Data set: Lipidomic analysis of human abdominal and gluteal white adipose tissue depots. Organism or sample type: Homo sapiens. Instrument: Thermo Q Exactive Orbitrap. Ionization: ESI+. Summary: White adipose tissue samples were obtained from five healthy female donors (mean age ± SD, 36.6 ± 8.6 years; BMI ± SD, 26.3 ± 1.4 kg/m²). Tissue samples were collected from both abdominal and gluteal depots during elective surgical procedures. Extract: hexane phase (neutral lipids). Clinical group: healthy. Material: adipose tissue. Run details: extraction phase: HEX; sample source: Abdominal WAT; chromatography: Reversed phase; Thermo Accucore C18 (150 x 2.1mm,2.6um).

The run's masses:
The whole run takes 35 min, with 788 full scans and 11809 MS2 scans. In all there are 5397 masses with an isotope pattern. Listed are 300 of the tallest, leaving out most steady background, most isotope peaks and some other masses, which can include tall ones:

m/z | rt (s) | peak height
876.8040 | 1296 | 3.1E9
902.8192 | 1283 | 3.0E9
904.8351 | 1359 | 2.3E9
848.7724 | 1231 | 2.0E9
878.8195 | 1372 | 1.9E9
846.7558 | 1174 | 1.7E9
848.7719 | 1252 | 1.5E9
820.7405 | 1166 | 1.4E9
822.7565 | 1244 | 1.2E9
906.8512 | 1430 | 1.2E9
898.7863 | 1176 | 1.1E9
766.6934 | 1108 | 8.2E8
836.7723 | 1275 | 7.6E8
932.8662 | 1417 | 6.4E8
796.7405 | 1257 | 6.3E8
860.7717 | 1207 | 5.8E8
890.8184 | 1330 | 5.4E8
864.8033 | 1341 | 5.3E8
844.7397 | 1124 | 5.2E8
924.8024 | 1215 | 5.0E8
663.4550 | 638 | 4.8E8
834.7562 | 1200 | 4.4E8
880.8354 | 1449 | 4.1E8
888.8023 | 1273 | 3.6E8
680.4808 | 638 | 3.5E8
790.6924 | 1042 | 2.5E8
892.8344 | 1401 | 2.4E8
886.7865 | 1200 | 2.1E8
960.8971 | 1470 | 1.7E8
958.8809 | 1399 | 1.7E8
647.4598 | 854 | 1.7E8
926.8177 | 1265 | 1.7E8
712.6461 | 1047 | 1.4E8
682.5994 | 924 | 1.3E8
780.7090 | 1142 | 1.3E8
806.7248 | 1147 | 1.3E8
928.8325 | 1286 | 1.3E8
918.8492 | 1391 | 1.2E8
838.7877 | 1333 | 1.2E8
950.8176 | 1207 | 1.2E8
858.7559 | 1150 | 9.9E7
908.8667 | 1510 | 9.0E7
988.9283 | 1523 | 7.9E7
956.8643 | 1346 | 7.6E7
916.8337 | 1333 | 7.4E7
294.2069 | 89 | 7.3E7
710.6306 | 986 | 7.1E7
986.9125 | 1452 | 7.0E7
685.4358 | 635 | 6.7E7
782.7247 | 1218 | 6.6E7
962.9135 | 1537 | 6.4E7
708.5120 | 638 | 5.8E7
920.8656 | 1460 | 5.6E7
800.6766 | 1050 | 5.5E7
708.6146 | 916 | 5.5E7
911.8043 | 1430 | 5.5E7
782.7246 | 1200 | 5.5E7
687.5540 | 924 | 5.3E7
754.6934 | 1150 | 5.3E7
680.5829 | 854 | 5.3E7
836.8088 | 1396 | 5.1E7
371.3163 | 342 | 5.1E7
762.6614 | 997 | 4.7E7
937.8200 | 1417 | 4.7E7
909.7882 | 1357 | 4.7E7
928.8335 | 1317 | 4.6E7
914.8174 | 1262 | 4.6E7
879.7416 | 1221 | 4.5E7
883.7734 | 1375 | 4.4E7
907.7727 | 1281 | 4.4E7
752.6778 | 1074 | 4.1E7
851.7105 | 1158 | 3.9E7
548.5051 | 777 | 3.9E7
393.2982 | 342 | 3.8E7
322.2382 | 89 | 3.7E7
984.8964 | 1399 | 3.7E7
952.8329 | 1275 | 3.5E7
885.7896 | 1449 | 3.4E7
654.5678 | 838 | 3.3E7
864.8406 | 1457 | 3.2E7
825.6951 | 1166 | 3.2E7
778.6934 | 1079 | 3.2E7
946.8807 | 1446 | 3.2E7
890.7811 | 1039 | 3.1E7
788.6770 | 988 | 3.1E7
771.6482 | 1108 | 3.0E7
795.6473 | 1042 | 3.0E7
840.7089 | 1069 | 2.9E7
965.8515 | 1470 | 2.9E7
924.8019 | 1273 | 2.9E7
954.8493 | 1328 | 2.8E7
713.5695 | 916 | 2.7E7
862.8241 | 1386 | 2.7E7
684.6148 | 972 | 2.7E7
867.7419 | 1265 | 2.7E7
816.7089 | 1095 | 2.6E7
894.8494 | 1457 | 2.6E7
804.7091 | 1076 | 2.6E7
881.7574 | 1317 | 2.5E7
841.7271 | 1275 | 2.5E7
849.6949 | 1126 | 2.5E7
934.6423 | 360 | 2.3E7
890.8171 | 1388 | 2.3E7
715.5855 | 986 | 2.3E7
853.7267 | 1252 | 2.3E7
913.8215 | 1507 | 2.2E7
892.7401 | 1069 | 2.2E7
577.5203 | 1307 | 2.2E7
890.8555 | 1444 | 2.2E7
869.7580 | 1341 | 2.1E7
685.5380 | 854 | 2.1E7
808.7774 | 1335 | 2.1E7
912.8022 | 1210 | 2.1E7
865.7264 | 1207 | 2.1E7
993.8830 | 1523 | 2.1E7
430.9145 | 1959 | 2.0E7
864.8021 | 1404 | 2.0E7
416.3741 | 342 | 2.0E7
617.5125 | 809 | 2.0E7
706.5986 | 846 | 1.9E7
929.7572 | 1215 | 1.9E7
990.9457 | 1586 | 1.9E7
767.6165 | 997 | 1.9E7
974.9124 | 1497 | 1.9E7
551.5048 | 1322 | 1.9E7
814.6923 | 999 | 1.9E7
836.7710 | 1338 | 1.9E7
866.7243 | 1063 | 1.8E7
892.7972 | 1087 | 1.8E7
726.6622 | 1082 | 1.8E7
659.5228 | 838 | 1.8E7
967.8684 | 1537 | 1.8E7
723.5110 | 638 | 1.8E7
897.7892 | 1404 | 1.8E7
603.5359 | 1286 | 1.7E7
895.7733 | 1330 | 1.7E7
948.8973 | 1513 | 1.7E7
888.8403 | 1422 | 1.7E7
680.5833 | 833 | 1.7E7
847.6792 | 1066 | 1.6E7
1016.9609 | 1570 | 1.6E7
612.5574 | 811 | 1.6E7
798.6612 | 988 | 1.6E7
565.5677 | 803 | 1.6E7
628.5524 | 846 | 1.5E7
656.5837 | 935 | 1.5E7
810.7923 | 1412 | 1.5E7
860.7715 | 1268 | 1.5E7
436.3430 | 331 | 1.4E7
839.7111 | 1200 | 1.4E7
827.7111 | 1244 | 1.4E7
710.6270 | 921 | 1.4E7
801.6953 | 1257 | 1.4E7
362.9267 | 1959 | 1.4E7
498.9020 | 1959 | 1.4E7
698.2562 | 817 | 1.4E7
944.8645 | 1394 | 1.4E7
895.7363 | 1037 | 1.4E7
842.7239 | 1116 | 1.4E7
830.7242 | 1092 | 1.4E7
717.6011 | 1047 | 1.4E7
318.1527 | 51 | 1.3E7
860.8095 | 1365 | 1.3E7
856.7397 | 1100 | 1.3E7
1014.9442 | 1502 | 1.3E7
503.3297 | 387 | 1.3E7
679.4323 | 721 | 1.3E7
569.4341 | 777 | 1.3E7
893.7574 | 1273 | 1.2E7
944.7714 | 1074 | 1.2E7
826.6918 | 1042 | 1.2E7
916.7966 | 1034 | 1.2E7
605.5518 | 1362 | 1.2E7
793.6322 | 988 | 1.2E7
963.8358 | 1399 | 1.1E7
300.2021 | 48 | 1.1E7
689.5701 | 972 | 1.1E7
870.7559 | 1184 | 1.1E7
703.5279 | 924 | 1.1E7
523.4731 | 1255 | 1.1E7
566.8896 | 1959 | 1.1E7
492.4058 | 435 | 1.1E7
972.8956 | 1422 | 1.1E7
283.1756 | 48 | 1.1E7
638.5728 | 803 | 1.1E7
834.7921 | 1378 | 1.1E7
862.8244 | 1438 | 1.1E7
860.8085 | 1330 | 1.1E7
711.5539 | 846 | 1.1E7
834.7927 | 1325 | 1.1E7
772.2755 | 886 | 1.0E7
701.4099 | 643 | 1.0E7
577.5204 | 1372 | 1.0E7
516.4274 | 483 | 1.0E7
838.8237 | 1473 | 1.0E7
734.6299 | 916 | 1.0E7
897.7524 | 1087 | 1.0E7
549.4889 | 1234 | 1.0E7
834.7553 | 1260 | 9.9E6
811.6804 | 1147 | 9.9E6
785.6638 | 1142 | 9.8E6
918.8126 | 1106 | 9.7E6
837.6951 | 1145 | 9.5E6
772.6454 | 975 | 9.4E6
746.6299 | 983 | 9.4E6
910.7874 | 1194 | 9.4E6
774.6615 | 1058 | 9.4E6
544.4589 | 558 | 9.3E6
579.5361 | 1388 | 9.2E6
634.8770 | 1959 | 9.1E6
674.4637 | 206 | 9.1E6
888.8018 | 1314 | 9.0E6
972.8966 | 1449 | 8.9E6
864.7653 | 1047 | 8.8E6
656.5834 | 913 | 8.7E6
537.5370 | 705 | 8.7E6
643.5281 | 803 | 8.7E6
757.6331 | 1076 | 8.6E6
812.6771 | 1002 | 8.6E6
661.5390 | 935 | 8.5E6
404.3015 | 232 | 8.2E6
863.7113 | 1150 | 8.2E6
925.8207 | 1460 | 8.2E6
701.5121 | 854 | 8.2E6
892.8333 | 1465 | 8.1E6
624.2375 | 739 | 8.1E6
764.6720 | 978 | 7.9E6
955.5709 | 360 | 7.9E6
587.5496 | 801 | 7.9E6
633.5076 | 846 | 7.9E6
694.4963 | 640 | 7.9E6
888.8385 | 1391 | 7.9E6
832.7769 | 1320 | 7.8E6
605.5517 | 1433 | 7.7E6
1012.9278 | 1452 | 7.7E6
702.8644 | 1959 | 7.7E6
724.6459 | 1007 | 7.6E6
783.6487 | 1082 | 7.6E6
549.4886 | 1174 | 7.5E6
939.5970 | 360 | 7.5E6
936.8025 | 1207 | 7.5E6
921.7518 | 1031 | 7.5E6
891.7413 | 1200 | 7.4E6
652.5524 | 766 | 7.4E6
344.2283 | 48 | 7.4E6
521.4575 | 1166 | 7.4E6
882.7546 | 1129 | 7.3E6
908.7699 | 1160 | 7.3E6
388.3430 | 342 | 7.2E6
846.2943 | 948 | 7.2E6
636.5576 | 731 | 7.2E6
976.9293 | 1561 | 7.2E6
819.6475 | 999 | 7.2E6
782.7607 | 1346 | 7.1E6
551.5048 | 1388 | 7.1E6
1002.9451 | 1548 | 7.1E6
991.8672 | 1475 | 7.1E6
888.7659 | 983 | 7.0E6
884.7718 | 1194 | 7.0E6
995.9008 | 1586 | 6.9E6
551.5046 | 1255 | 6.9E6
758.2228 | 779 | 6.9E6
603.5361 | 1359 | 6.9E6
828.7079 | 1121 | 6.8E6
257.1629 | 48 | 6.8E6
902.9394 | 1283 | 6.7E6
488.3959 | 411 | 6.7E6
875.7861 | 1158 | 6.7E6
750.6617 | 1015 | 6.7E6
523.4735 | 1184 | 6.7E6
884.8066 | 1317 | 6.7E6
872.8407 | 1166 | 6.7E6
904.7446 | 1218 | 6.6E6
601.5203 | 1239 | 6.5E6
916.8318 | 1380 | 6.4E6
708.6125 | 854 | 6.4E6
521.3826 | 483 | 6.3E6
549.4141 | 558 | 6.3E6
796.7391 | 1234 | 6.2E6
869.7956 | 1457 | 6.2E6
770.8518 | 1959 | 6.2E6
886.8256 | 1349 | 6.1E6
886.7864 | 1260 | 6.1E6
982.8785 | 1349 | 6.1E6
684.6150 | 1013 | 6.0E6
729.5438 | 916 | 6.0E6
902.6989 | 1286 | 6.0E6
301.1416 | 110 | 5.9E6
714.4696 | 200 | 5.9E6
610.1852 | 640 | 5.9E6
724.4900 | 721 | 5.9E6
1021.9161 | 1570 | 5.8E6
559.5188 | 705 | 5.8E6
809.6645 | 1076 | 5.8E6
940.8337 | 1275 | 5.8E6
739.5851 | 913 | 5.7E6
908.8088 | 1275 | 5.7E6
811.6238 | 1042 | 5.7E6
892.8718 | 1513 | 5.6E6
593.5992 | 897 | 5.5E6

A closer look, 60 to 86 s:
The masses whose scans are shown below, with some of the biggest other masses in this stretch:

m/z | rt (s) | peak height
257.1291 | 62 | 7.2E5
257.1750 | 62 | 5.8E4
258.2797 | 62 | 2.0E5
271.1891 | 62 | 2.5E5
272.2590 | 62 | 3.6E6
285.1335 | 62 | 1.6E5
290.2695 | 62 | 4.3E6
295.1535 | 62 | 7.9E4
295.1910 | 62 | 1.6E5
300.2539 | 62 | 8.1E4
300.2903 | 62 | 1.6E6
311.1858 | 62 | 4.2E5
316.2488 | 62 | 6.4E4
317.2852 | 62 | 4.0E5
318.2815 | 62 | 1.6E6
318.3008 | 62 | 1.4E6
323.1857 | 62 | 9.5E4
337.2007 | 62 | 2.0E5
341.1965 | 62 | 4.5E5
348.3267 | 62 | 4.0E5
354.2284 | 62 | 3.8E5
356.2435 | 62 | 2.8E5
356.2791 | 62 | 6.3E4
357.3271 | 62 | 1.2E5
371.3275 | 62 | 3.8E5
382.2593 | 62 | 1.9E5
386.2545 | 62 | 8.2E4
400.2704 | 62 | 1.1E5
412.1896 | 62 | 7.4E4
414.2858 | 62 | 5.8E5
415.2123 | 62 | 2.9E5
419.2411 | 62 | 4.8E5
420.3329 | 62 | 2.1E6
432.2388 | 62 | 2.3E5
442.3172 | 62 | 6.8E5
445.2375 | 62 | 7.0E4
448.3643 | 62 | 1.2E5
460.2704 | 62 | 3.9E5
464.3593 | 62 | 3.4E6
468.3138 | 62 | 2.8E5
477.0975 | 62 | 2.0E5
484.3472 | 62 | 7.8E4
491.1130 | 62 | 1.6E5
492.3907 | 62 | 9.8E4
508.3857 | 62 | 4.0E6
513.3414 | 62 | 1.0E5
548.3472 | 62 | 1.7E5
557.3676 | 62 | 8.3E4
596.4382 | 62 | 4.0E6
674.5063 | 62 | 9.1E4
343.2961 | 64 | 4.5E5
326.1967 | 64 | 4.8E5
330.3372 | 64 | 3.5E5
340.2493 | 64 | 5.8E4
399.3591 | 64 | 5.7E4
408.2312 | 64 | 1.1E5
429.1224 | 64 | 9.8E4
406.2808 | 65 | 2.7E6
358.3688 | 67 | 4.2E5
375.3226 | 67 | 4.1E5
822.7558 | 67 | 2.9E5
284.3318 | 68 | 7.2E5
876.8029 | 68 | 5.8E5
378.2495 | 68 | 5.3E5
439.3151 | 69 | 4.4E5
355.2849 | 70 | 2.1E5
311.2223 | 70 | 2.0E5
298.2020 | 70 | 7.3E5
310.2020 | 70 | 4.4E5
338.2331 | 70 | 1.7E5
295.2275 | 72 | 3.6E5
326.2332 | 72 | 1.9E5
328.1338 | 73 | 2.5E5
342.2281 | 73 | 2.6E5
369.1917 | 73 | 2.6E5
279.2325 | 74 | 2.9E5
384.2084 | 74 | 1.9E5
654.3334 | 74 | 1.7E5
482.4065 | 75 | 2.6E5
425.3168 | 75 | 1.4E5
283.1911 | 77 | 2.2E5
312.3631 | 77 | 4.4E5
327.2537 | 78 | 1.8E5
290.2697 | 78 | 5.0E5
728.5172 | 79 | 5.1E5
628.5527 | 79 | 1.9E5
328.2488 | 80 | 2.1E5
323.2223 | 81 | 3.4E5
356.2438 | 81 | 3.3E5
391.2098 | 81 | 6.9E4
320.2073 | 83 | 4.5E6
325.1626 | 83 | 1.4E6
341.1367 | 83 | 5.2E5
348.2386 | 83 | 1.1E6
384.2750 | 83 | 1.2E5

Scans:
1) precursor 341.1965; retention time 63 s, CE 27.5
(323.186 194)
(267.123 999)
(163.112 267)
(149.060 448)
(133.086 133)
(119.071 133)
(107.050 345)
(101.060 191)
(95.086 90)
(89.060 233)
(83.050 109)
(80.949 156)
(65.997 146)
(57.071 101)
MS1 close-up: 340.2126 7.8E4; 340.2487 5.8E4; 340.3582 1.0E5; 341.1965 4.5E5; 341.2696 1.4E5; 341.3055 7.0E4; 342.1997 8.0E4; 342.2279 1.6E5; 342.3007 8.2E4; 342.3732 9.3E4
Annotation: Ion formula C18H29O6+; adduct and structure open. Confidence 1.00. Class: Benzene and substituted derivatives.
Peak assignments: 57.071 = C4H9+; 83.050 = C5H7O+; 89.060 = C4H9O2+; 95.086 = C7H11+; 101.060 = C5H9O2+; 107.050 = C7H7O+; 119.071 = C5H11O3+; 133.086 = C6H13O3+; 149.060 = C9H9O2+; 163.112 = C11H15O+; 267.123 = C14H19O5+; 323.186 = C18H27O5+

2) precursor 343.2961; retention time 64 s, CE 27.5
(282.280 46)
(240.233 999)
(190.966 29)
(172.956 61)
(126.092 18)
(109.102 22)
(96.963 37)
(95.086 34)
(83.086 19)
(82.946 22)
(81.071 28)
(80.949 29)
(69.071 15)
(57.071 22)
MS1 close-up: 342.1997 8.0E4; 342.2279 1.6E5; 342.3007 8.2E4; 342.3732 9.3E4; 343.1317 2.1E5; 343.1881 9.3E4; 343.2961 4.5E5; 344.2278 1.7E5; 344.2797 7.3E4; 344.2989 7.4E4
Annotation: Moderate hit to Lauramidopropyl betaine, CCCCCCCCCCCC(=O)NCCC[N+](C)(C)CC(=O)O; C19H39N2O3 as [M]+. The formula is firmer than the structure. The spectrum does not place double bonds or branches. Compound class: Organic acids and derivatives / Carboxylic acids and derivatives.
Peak assignments: 57.071 = C4H9+; 95.086 = C7H11+; 109.102 = C8H13+; 240.233 = C15H30NO+

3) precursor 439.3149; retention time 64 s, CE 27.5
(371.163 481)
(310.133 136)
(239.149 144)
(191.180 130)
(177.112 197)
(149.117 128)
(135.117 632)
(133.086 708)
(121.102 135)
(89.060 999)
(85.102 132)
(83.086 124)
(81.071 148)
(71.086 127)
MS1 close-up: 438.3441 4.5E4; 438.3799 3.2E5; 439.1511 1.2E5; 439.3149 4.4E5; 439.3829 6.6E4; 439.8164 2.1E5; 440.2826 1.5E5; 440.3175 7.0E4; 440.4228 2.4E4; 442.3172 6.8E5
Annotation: Tentative composition C22H44N2NaO5+. This ion alone may not settle the call. Confidence 0.75.
Peak assignments: 71.086 = C5H11+; 81.071 = C6H9+; 83.086 = C6H11+; 85.102 = C6H13+; 191.180 = C14H23+

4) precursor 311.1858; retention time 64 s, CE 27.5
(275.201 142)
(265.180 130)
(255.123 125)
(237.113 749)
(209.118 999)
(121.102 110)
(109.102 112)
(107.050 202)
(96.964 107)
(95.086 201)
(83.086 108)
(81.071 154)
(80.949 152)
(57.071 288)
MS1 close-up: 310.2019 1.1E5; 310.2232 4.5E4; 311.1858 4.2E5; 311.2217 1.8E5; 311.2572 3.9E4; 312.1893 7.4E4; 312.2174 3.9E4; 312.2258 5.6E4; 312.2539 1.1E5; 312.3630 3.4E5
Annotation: Tentative composition C17H27O5+. Confidence 0.89.
Peak assignments: 57.071 = C4H9+; 81.071 = C6H9+; 83.086 = C6H11+; 95.086 = C7H11+; 107.050 = C7H7O+; 109.102 = C8H13+; 209.118 = C12H17O3+; 237.113 = C13H17O4+; 255.123 = C13H19O5+; 265.180 = C16H25O3+

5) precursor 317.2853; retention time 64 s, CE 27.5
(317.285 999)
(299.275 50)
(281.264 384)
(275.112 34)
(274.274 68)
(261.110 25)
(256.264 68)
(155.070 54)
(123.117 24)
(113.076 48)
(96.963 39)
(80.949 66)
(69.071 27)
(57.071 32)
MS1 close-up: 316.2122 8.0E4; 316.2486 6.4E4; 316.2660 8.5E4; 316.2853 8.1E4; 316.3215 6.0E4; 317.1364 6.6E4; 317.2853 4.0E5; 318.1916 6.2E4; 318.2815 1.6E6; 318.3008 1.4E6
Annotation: Neutral losses: H2O to 299.275, 2 H2O to 281.264. Small ions: 69.071 C5H9+, 57.071 C4H9+.

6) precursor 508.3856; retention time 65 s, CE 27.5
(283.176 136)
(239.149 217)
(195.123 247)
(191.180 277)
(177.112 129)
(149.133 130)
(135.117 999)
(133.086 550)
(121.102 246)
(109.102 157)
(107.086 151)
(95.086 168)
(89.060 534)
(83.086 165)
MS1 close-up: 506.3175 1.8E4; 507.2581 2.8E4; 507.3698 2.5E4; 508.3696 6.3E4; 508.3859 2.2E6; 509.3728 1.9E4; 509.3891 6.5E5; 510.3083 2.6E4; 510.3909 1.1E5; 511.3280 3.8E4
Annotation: Ion C26H54NO8+, likely [M+NH4]+ of C26H50O8; structure open. Confidence 0.78.
Peak assignments: 83.086 = C6H11+; 89.060 = C4H9O2+; 95.086 = C7H11+; 107.086 = C8H11+; 109.102 = C8H13+; 133.086 = C6H13O3+; 177.112 = C8H17O4+; 191.180 = C14H23+; 195.123 = C8H19O5+; 239.149 = C10H23O6+; 283.176 = C12H27O7+

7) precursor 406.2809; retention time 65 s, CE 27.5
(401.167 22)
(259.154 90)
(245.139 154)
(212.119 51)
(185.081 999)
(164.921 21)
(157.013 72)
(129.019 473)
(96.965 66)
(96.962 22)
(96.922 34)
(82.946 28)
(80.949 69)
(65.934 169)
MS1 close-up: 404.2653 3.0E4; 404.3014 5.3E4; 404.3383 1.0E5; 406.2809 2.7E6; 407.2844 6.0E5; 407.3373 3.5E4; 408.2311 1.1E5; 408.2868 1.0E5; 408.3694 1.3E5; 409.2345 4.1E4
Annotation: Tentatively CCCCCCOC(=O)C(O)(CC(=O)OCCCC)CC(=O)OCCCC or a related isomer (C20H36O7, [M+NH4]+). Confidence 0.52. Class: Carboxylic acids and derivatives.
Candidates for C20H36O7 [M+NH4]+, with the chance of each: CCCCCCOC(=O)C(O)(CC(=O)OCCCC)CC(=O)OCCCC: 0.41; CCCCCCOC(=O)CC(O)(CC(=O)OCCCC)C(=O)OCCCC (in silico): 0.07; other: 0.52
Peak assignments: 129.019 = C5H5O4+; 157.013 = C6H5O5+; 185.081 = C9H13O4+; 245.139 = C12H21O5+; 259.154 = C13H23O5+

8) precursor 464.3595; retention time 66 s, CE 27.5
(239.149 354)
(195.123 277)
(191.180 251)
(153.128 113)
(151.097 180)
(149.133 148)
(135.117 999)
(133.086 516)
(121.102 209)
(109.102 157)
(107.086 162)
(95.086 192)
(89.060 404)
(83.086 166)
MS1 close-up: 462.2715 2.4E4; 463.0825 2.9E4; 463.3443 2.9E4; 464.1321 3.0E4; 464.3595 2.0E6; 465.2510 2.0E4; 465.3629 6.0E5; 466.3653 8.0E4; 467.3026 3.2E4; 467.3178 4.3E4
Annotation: Tentative composition C24H50NO7+. This spectrum alone may not be enough to confirm it. Confidence 0.81.
Candidates for C24H46O7 [M+NH4]+, with the chance of each: Tetraethylene glycol di(2-ethylhexanoate), CCCCC(CC)C(=O)OCCOCCOCCOCCOC(=O)C(CC)CCCC: 0.48; 2-[2-[2-(2-octanoyloxyethoxy)ethoxy]ethoxy]ethyl octanoate, CCCCCCCC(=O)OCCOCCOCCOCCOC(=O)CCCCCCC: 0.03; other: 0.49
Peak assignments: 83.086 = C6H11+; 95.086 = C7H11+; 107.086 = C8H11+; 109.102 = C8H13+; 151.097 = C6H15O4+; 153.128 = C10H17O+; 191.180 = C14H23+; 195.123 = C8H19O5+; 239.149 = C10H23O6+

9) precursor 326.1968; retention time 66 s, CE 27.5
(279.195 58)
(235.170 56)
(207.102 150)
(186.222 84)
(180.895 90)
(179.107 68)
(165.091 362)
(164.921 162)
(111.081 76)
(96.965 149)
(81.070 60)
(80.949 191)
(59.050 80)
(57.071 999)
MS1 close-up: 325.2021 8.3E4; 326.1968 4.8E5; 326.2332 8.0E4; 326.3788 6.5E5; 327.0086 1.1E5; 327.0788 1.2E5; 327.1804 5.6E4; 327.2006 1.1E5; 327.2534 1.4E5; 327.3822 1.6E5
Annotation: Ion C17H28NO5+, likely [M+NH4]+ of C17H24O5; structure open. Confidence 0.78. The spectrum may be mixed.
Peak assignments: 57.071 = C4H9+; 59.050 = C3H7O+; 81.070 = C6H9+; 111.081 = C7H11O+; 165.091 = C10H13O2+; 179.107 = C11H15O2+; 207.102 = C12H15O3+; 235.170 = C15H23O2+

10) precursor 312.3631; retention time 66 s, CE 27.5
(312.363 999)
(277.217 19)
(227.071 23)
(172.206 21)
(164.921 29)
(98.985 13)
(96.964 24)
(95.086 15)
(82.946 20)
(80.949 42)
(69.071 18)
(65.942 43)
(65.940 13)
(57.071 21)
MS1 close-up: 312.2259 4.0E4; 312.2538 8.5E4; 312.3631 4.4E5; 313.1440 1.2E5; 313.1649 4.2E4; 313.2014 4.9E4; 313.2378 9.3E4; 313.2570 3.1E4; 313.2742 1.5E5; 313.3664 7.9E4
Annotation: Tentative composition C21H46N+. A better scan would help confirm this.

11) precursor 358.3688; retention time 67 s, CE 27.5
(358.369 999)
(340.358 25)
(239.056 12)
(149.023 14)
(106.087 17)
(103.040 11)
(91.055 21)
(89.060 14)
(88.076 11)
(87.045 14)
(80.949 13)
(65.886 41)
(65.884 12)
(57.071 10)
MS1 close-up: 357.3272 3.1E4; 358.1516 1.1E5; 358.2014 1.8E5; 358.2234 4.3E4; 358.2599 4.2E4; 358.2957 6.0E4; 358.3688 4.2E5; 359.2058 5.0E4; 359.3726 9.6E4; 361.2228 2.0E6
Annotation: Tentative composition C22H48NO2+. The spectrum may be mixed.

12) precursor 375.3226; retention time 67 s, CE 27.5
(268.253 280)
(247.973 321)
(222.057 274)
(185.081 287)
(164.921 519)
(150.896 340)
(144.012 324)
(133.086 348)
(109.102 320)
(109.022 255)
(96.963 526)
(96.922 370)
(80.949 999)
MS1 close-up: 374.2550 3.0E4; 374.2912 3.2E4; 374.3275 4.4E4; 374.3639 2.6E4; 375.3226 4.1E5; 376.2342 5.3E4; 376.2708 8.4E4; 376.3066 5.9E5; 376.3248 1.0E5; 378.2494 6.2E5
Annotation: Tentative composition C20H43N2O4+. This ion alone may not settle the call. Some main peaks are unassigned, so the spectrum may be mixed.

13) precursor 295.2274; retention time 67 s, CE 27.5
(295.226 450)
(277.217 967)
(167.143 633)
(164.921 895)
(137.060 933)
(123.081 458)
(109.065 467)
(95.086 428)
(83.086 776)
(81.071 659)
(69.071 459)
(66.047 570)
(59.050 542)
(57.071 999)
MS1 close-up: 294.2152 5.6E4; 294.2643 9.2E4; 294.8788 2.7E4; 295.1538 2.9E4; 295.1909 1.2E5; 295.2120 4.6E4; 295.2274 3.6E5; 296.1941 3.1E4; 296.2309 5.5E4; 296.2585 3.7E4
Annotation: Ion formula C18H31O3+; adduct and structure open. Confidence 0.99.
Peak assignments: 57.071 = C4H9+; 59.050 = C3H7O+; 69.071 = C5H9+; 81.071 = C6H9+; 83.086 = C6H11+; 95.086 = C7H11+; 109.065 = C7H9O+; 123.081 = C8H11O+; 137.060 = C8H9O2+; 167.143 = C11H19O+; 277.217 = C18H29O2+; 295.226 = C18H31O3+ precursor

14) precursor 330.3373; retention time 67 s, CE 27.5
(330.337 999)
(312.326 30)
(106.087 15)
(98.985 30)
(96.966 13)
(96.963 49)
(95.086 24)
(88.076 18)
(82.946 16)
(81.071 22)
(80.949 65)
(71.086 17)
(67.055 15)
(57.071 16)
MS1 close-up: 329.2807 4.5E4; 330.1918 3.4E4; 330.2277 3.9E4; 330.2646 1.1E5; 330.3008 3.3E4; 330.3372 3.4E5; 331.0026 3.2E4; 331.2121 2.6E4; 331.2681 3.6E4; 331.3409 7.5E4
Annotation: Tentative composition C20H44NO2+.

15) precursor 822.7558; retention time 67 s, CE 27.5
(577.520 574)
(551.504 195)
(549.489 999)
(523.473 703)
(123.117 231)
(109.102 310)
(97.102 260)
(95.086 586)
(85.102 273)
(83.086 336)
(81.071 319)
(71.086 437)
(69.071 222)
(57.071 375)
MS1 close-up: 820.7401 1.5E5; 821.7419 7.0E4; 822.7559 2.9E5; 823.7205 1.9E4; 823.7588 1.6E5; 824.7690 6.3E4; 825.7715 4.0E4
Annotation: [M+NH4]+ of TG 48:1, C51H96O6 (rule-based lipid annotation).
Peak assignments: 57.071 = C4H9+; 69.071 = C5H9+; 71.086 = C5H11+; 81.071 = C6H9+; 83.086 = C6H11+; 85.102 = C6H13+; 95.086 = C7H11+; 97.102 = C7H13+; 109.102 = C8H13+; 523.473 = C33H63O4+; 549.489 = C35H65O4+; 577.520 = C37H69O4+

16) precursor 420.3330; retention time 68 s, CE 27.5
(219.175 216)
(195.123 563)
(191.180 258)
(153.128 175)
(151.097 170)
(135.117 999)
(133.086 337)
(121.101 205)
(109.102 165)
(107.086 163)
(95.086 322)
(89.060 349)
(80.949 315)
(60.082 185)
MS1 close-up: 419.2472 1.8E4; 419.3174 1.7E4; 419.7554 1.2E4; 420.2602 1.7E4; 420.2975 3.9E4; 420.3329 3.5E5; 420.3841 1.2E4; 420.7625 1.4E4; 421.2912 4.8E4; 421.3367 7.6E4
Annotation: Tentative composition C22H46NO6+. Confidence 0.62.
Peak assignments: 95.086 = C7H11+; 107.086 = C8H11+; 109.102 = C8H13+; 151.097 = C6H15O4+; 153.128 = C10H17O+; 191.180 = C14H23+; 195.123 = C8H19O5+; 219.175 = C15H23O+

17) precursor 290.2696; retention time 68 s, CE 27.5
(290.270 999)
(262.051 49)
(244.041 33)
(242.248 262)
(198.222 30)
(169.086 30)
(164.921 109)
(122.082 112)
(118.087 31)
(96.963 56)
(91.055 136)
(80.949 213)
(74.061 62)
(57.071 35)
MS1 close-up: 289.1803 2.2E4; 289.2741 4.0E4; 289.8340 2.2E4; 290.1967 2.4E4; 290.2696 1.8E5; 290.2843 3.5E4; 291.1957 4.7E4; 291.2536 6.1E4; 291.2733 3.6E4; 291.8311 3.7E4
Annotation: Ion formula C16H36NO3+; adduct and structure open. Confidence 0.95. Class: Organonitrogen compounds.
Peak assignments: 57.071 = C4H9+; 74.061 = C3H8NO+; 91.055 = C7H7+; 118.087 = C5H12NO2+; 122.082 = C4H12NO3+; 198.222 = C13H28N+; 242.248 = C15H32NO+; 290.270 = C16H36NO3+ precursor

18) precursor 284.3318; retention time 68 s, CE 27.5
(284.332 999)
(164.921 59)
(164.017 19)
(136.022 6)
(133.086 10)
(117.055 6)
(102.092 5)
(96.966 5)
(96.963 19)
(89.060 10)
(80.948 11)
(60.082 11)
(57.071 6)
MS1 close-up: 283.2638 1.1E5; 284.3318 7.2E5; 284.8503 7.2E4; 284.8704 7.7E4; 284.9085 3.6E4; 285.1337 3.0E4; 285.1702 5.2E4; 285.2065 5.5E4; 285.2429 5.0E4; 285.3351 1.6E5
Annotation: Tentative composition C19H42N+. This spectrum alone may not be enough to confirm it.

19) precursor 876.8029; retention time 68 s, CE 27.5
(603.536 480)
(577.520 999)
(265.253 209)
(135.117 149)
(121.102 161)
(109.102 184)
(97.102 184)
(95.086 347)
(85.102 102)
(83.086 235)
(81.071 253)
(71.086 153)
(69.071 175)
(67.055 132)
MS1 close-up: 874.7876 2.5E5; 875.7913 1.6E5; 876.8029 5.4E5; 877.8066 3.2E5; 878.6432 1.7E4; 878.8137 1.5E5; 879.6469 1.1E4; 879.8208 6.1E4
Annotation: Level 3: TG 52:2 | C55H102O6 | [M+NH4]+.
Peak assignments: 67.055 = C5H7+; 69.071 = C5H9+; 71.086 = C5H11+; 81.071 = C6H9+; 83.086 = C6H11+; 85.102 = C6H13+; 95.086 = C7H11+; 97.102 = C7H13+; 109.102 = C8H13+; 265.253 = C18H33O+; 577.520 = C37H69O4+; 603.536 = C39H71O4+

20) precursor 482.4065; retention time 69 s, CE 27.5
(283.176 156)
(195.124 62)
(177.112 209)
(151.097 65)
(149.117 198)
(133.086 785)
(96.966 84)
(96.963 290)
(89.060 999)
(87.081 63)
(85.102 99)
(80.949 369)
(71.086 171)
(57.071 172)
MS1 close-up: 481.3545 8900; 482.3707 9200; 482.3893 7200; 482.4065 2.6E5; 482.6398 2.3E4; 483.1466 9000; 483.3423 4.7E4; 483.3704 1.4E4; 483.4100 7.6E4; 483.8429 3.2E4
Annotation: Ion C25H56NO7+, likely [M+NH4]+ of C25H52O7; structure open. Confidence 0.87.
Candidates for C25H52O7 [M+NH4]+, with the chance of each: CCCCCCCCCCCCCOCCOCCOCCOCCOCCOCCO: 0.22; CCCCCCCCCCCC(C)OCCOCCOCCOCCOCCOCCO (in silico): 0.06; other: 0.72
Peak assignments: 57.071 = C4H9+; 71.086 = C5H11+; 85.102 = C6H13+; 87.081 = C5H11O+; 151.097 = C6H15O4+; 195.124 = C8H19O5+; 283.176 = C12H27O7+

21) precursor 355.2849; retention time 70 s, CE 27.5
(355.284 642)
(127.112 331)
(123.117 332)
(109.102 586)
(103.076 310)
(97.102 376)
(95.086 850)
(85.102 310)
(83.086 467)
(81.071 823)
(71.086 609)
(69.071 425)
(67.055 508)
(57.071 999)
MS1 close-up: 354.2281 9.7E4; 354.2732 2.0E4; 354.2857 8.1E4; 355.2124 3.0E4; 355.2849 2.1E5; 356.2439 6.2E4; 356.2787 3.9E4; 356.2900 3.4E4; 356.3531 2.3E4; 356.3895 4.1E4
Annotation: Tentative formulas, best first: C21H39O4+, score 0.90. The first would be C21H38O4 as [M+H]+. If C21H39O4+: fragments: 127.112 C8H15O+, 109.102 C8H13+, 103.076 C5H11O2+, 97.102 C7H13+, 95.086 C7H11+, 85.102 C6H13+, 83.086 C6H11+, 81.071 C6H9+, 71.086 C5H11+, 69.071 C5H9+, 67.055 C5H7+, 57.071 C4H9+.

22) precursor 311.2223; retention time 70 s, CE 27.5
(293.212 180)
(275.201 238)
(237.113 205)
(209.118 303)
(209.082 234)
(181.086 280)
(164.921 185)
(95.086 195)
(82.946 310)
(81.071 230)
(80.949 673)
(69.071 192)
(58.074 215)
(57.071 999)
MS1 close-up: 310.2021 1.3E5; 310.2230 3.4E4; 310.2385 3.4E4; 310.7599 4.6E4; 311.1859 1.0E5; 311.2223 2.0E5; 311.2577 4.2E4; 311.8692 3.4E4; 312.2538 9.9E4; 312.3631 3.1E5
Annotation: Ion formula C18H31O4+; adduct and structure open. A better scan would help confirm this. Confidence 0.95. The spectrum may be mixed.
Peak assignments: 57.071 = C4H9+; 69.071 = C5H9+; 81.071 = C6H9+; 95.086 = C7H11+; 181.086 = C10H13O3+; 209.118 = C12H17O3+; 293.212 = C18H29O3+

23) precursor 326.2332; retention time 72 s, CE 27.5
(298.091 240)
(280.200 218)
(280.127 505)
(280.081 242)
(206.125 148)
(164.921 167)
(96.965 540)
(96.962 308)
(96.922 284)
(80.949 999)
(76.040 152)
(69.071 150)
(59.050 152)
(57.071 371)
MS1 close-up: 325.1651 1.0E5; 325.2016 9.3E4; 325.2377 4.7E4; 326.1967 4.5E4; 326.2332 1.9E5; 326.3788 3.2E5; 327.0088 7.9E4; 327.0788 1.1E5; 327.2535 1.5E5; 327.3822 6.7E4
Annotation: Tentative composition C18H32NO4+. A better scan would help confirm this. The spectrum may be mixed.

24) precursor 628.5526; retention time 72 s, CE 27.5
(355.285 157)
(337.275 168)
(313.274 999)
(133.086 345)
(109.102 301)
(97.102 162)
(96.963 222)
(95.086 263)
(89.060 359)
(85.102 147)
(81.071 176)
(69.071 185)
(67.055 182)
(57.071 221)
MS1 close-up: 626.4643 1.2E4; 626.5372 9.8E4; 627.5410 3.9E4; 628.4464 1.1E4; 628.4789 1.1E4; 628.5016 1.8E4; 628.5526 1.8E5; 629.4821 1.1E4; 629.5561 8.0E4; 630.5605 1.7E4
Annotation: Ion formula C37H74NO6+; adduct and structure open. Confidence 0.95. Class: Glycerolipids.
Peak assignments: 57.071 = C4H9+; 67.055 = C5H7+; 69.071 = C5H9+; 81.071 = C6H9+; 85.102 = C6H13+; 95.086 = C7H11+; 97.102 = C7H13+; 109.102 = C8H13+; 337.275 = C21H37O3+; 355.285 = C21H39O4+

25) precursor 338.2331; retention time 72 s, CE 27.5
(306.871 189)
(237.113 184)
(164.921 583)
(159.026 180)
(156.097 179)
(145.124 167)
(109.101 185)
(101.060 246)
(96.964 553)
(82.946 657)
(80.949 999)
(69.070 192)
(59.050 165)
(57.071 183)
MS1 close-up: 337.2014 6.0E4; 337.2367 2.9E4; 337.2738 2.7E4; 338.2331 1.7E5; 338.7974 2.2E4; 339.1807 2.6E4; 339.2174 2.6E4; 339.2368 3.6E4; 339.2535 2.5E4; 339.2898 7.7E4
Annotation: Ion formula C19H32NO4+; adduct and structure open. This ion alone may not settle the call. Some main peaks are unassigned, so the spectrum may be mixed.

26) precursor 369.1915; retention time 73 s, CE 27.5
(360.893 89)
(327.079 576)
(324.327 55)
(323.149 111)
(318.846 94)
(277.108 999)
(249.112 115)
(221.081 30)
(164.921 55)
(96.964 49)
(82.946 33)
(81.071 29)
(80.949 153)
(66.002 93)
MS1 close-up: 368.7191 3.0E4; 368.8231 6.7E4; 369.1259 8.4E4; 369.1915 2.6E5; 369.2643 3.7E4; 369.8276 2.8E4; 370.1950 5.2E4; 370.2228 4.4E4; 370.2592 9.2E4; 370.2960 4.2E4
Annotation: Ion C19H29O7+, likely [M+H]+ of C19H28O7; structure open. Some main peaks are unassigned, so the spectrum may be mixed. The spectrum may be mixed.

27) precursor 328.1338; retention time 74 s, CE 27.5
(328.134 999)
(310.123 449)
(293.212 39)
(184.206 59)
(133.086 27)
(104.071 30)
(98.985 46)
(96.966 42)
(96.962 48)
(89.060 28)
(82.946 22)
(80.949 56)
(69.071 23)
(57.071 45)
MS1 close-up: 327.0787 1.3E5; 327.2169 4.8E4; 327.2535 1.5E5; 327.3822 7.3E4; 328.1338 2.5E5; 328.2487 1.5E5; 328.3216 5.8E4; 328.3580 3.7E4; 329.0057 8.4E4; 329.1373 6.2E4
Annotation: Small ions: 133.086 C6H13O3+, 104.071 C4H10NO2+, 89.060 C4H9O2+, 69.071 C5H9+, 57.071 C4H9+. The spectrum may be mixed.

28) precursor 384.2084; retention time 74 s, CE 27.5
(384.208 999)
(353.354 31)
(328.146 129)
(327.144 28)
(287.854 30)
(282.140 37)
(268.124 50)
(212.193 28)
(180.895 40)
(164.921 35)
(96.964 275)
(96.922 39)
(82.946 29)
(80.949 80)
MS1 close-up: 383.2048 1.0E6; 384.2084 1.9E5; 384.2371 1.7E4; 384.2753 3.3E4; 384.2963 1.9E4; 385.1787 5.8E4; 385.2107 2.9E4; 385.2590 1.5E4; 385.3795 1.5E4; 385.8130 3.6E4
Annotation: Ion formula C18H32NaO7+; adduct and structure open. What was isolated is the M+1 isotope of that ion.

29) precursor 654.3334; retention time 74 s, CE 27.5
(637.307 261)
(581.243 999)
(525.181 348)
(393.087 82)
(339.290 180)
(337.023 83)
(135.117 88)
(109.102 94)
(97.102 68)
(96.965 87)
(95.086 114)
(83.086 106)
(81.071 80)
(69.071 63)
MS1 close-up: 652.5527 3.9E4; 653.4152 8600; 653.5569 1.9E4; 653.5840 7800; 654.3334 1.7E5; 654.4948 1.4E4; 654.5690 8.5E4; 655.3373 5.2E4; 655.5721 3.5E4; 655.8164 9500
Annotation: Tentative composition C33H54NO8P2+. This spectrum alone may not be enough to confirm it.

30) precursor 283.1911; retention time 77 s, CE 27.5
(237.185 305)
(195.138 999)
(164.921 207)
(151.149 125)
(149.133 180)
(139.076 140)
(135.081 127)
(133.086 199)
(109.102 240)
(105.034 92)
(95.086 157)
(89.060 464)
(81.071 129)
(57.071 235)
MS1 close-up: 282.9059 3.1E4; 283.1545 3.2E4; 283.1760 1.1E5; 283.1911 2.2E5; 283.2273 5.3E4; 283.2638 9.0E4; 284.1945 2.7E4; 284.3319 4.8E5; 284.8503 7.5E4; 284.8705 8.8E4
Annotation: Ion C16H27O4+, likely [M+H]+ of C16H26O4; structure open. Confidence 0.87. The spectrum may be mixed.
Peak assignments: 57.071 = C4H9+; 81.071 = C6H9+; 95.086 = C7H11+; 105.034 = C7H5O+; 109.102 = C8H13+; 135.081 = C9H11O+; 139.076 = C8H11O2+; 151.149 = C11H19+; 195.138 = C12H19O2+

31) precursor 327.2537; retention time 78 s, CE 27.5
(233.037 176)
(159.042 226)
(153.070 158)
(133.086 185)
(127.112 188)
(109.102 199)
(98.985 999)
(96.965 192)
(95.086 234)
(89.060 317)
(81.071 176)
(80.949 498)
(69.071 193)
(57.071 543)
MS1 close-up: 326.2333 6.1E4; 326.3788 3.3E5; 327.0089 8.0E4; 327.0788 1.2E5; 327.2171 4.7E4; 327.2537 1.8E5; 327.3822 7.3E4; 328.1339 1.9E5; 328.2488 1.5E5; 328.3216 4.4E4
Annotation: Tentative composition C19H35O4+. Possibly formed in the source. Confidence 0.56. The spectrum may be mixed.
Peak assignments: 57.071 = C4H9+; 69.071 = C5H9+; 81.071 = C6H9+; 95.086 = C7H11+; 109.102 = C8H13+; 127.112 = C8H15O+

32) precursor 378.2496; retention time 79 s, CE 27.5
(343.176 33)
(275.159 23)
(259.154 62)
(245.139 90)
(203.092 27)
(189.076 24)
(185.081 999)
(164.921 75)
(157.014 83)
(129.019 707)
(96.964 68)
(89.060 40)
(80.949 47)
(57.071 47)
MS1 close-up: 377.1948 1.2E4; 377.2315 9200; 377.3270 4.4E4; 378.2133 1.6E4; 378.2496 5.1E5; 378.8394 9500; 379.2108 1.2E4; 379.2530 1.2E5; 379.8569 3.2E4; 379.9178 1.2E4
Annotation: Likely Tributyl citrate, CCCCOC(=O)CC(O)(CC(=O)OCCCC)C(=O)OCCCC (C18H32O7, [M+NH4]+). Confidence 0.73. Class: Carboxylic acids and derivatives.
Candidates for C18H32O7 [M+NH4]+, with the chance of each: Tributyl citrate, CCCCOC(=O)CC(O)(CC(=O)OCCCC)C(=O)OCCCC: 0.73; tris(2-methylpropyl) 2-hydroxypropane-1,2,3-tricarboxylate, CC(C)COC(=O)CC(O)(CC(=O)OCC(C)C)C(=O)OCC(C)C: 0.05; dibutyl 2-(1-butylperoxyethenyl)-2-hydroxybutanedioate, C=C(OOCCCC)C(O)(CC(=O)OCCCC)C(=O)OCCCC: 0.03; other: 0.19
Peak assignments: 57.071 = C4H9+ from *CCCC; 89.060 = C4H9O2+; 129.019 = C5H5O4+; 157.014 = C6H5O5+; 185.081 = C9H13O4+; 245.139 = C12H21O5+ from *C(O)(CC(=O)OCCCC)C(=O)OCCCC

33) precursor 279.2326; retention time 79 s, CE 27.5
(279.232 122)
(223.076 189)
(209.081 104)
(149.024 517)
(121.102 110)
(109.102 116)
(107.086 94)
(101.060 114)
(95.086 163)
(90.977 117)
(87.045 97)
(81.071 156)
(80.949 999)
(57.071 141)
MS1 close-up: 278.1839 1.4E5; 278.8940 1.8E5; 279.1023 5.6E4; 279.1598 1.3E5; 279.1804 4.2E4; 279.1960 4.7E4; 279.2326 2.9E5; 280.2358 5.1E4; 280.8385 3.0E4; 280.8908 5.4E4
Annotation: Ion formula C18H31O2+; adduct and structure open. Some main peaks are unassigned, so the spectrum may be mixed. The spectrum may be mixed.

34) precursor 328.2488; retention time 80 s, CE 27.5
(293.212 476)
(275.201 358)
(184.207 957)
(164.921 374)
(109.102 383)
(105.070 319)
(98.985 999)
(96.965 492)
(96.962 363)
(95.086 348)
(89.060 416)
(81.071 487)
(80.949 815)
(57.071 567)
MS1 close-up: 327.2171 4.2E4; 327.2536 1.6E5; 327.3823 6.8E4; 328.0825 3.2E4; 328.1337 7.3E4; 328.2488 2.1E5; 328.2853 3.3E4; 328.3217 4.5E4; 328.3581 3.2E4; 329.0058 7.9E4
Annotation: Ion formula C18H34NO4+; adduct and structure open. A better scan would help confirm this. Confidence 0.96. The spectrum may be mixed.
Peak assignments: 57.071 = C4H9+; 81.071 = C6H9+; 95.086 = C7H11+; 105.070 = C8H9+; 109.102 = C8H13+; 184.207 = C12H26N+; 293.212 = C18H29O3+

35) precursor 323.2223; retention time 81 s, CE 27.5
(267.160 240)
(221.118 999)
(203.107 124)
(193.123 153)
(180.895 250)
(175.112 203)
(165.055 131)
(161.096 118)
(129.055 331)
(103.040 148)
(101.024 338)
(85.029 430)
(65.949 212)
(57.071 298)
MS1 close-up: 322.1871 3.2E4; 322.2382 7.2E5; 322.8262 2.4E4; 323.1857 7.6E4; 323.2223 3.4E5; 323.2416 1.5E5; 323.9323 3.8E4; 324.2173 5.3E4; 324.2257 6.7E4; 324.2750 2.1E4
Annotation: Ion C19H31O4+, likely [M+H]+ of C19H30O4; structure open. Confidence 0.74.
Peak assignments: 57.071 = C4H9+; 85.029 = C4H5O2+; 101.024 = C4H5O3+; 103.040 = C4H7O3+; 129.055 = C6H9O3+; 161.096 = C11H13O+; 165.055 = C9H9O3+; 175.112 = C12H15O+; 193.123 = C12H17O2+; 221.118 = C13H17O3+; 267.160 = C15H23O4+

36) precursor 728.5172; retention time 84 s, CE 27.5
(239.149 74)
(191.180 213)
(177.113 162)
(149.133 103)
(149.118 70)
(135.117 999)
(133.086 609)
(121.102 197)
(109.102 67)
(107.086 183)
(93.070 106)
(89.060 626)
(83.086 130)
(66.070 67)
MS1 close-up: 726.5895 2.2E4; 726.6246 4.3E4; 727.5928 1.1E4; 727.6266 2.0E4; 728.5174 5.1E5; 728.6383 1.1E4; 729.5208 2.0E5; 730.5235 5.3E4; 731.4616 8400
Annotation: Tentative composition C36H74NO13+. This spectrum alone may not be enough to confirm it. Confidence 0.81.
Candidates for C36H70O13 [M+NH4]+, with the chance of each: CCCCCCCCCC(=O)OCCOCCOCCOCCOCCOCCOCCOCCOCCOCCOC(=O)CCCCC: 0.12; CCCCC(CC)C(=O)OCCOCCOCCOCCOCCOCCOCCOCCOCCOCCOC(=O)C(CC)CCCC: 0.08; CCCCCCCC(=O)OCCOCCOCCOCCOCCOCCOCCOCCOCCOCCOC(=O)C(CC)CCCC: 0.04; other: 0.76
Peak assignments: 83.086 = C6H11+; 89.060 = C4H9O2+; 93.070 = C7H9+; 107.086 = C8H11+; 109.102 = C8H13+; 133.086 = C6H13O3+; 177.113 = C8H17O4+; 191.180 = C14H23+

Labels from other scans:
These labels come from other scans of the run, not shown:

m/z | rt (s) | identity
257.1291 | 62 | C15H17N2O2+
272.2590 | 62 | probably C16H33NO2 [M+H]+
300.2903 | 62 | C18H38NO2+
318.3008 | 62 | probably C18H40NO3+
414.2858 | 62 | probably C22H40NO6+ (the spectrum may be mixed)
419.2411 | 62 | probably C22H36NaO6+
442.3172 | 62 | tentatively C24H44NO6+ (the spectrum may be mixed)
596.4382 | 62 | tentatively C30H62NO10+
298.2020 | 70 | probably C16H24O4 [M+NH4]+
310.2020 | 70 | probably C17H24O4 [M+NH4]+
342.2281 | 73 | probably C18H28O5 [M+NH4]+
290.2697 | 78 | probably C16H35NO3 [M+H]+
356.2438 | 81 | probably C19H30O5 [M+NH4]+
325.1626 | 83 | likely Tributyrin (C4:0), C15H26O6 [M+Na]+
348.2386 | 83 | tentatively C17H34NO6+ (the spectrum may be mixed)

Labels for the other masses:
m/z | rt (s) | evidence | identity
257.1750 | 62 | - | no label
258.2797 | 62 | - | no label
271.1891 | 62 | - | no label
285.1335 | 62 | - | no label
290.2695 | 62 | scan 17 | C16H36NO3+
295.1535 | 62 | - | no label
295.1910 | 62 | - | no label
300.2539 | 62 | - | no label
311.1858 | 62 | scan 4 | tentatively C17H27O5+
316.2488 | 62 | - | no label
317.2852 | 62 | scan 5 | no label
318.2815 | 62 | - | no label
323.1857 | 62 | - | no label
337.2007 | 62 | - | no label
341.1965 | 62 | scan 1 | C18H29O6+
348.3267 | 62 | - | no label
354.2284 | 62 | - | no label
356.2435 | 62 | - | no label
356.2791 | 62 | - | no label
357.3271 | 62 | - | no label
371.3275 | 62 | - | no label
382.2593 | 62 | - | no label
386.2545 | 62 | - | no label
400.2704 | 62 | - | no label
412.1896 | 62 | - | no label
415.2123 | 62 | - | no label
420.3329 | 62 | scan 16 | tentatively C22H46NO6+
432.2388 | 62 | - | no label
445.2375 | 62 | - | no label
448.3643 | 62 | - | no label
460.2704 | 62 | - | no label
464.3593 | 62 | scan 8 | tentatively C24H50NO7+
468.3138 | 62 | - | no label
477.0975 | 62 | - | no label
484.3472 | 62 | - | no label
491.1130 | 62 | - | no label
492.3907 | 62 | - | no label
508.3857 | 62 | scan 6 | probably C26H50O8 [M+NH4]+
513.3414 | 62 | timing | probably [M+Na]+ of the molecule that gives 508.3857 (C26H50O8)
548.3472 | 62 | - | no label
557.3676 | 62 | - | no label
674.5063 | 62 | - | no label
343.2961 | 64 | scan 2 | tentatively Lauramidopropyl betaine or an isomer, C19H39N2O3 [M]+, usually a lab contaminant
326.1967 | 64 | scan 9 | probably C17H24O5 [M+NH4]+ (the spectrum may be mixed)
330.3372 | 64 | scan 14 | tentatively C20H44NO2+
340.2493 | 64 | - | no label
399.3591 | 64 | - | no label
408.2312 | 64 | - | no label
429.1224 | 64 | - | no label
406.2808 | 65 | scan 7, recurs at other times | tentatively CCCCCCOC(=O)C(O)(CC(=O)OCCCC)CC(=O)OCCCC or an isomer, C20H36O7 [M+NH4]+, usually a lab contaminant (perhaps background, or a peak's tail)
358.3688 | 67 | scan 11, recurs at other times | tentatively C22H48NO2+ (the spectrum may be mixed) (perhaps background, or a peak's tail)
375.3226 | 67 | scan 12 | tentatively C20H43N2O4+ (the spectrum may be mixed)
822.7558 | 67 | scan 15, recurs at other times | TG 48:1, C51H96O6 [M+NH4]+ (perhaps background, or a peak's tail)
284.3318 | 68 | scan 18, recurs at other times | tentatively C19H42N+ (perhaps background, or a peak's tail)
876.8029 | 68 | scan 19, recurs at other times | TG 52:2, C55H102O6 [M+NH4]+ (perhaps background, or a peak's tail)
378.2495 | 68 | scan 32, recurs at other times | likely Tributyl citrate, C18H32O7 [M+NH4]+, usually a lab contaminant (perhaps background, or a peak's tail)
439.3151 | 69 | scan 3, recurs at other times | tentatively C22H44N2NaO5+ (perhaps background, or a peak's tail)
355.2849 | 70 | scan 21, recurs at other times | no label (perhaps background, or a peak's tail)
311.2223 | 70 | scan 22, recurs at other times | probably C18H31O4+ (the spectrum may be mixed) (perhaps background, or a peak's tail)
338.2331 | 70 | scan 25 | probably C19H32NO4+ (the spectrum may be mixed)
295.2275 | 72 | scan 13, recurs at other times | C18H31O3+ (perhaps background, or a peak's tail)
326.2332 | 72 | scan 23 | tentatively C18H32NO4+ (the spectrum may be mixed)
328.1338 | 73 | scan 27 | no label
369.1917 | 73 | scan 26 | probably C19H28O7 [M+H]+ (the spectrum may be mixed)
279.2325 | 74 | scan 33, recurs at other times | probably C18H31O2+ (the spectrum may be mixed) (perhaps background, or a peak's tail)
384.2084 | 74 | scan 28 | perhaps an isotope peak of C18H32NaO7+
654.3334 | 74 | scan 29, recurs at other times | tentatively C33H54NO8P2+ (perhaps background, or a peak's tail)
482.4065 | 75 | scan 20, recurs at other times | probably C25H52O7 [M+NH4]+ (perhaps background, or a peak's tail)
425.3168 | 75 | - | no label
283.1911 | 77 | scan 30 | probably C16H26O4 [M+H]+ (the spectrum may be mixed)
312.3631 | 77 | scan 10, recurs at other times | tentatively C21H46N+ (perhaps background, or a peak's tail)
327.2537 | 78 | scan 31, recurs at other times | tentatively C19H35O4+ (the spectrum may be mixed) (perhaps background, or a peak's tail)
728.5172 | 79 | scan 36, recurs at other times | tentatively C36H74NO13+ (perhaps background, or a peak's tail)
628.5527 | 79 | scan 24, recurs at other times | C37H74NO6+ (perhaps background, or a peak's tail)
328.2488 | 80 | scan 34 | probably C18H34NO4+ (the spectrum may be mixed)
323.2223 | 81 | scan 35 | probably C19H30O4 [M+H]+
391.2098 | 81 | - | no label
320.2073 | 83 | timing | probably [M+NH4]+ of the molecule that gives 325.1626 (likely Tributyrin (C4:0))
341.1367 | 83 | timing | probably [M+K]+ of the molecule that gives 325.1626 (likely Tributyrin (C4:0))
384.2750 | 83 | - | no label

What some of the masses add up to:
- At 62 s, 2 masses probably come from one molecule, C26H50O8: 508.3857 [M+NH4]+ and 513.3414 [M+Na]+.
- At 83 s, 3 masses probably come from one molecule, likely Tributyrin (C4:0) (C15H26O6): 325.1626 [M+Na]+, 320.2073 [M+NH4]+ and 341.1367 [M+K]+.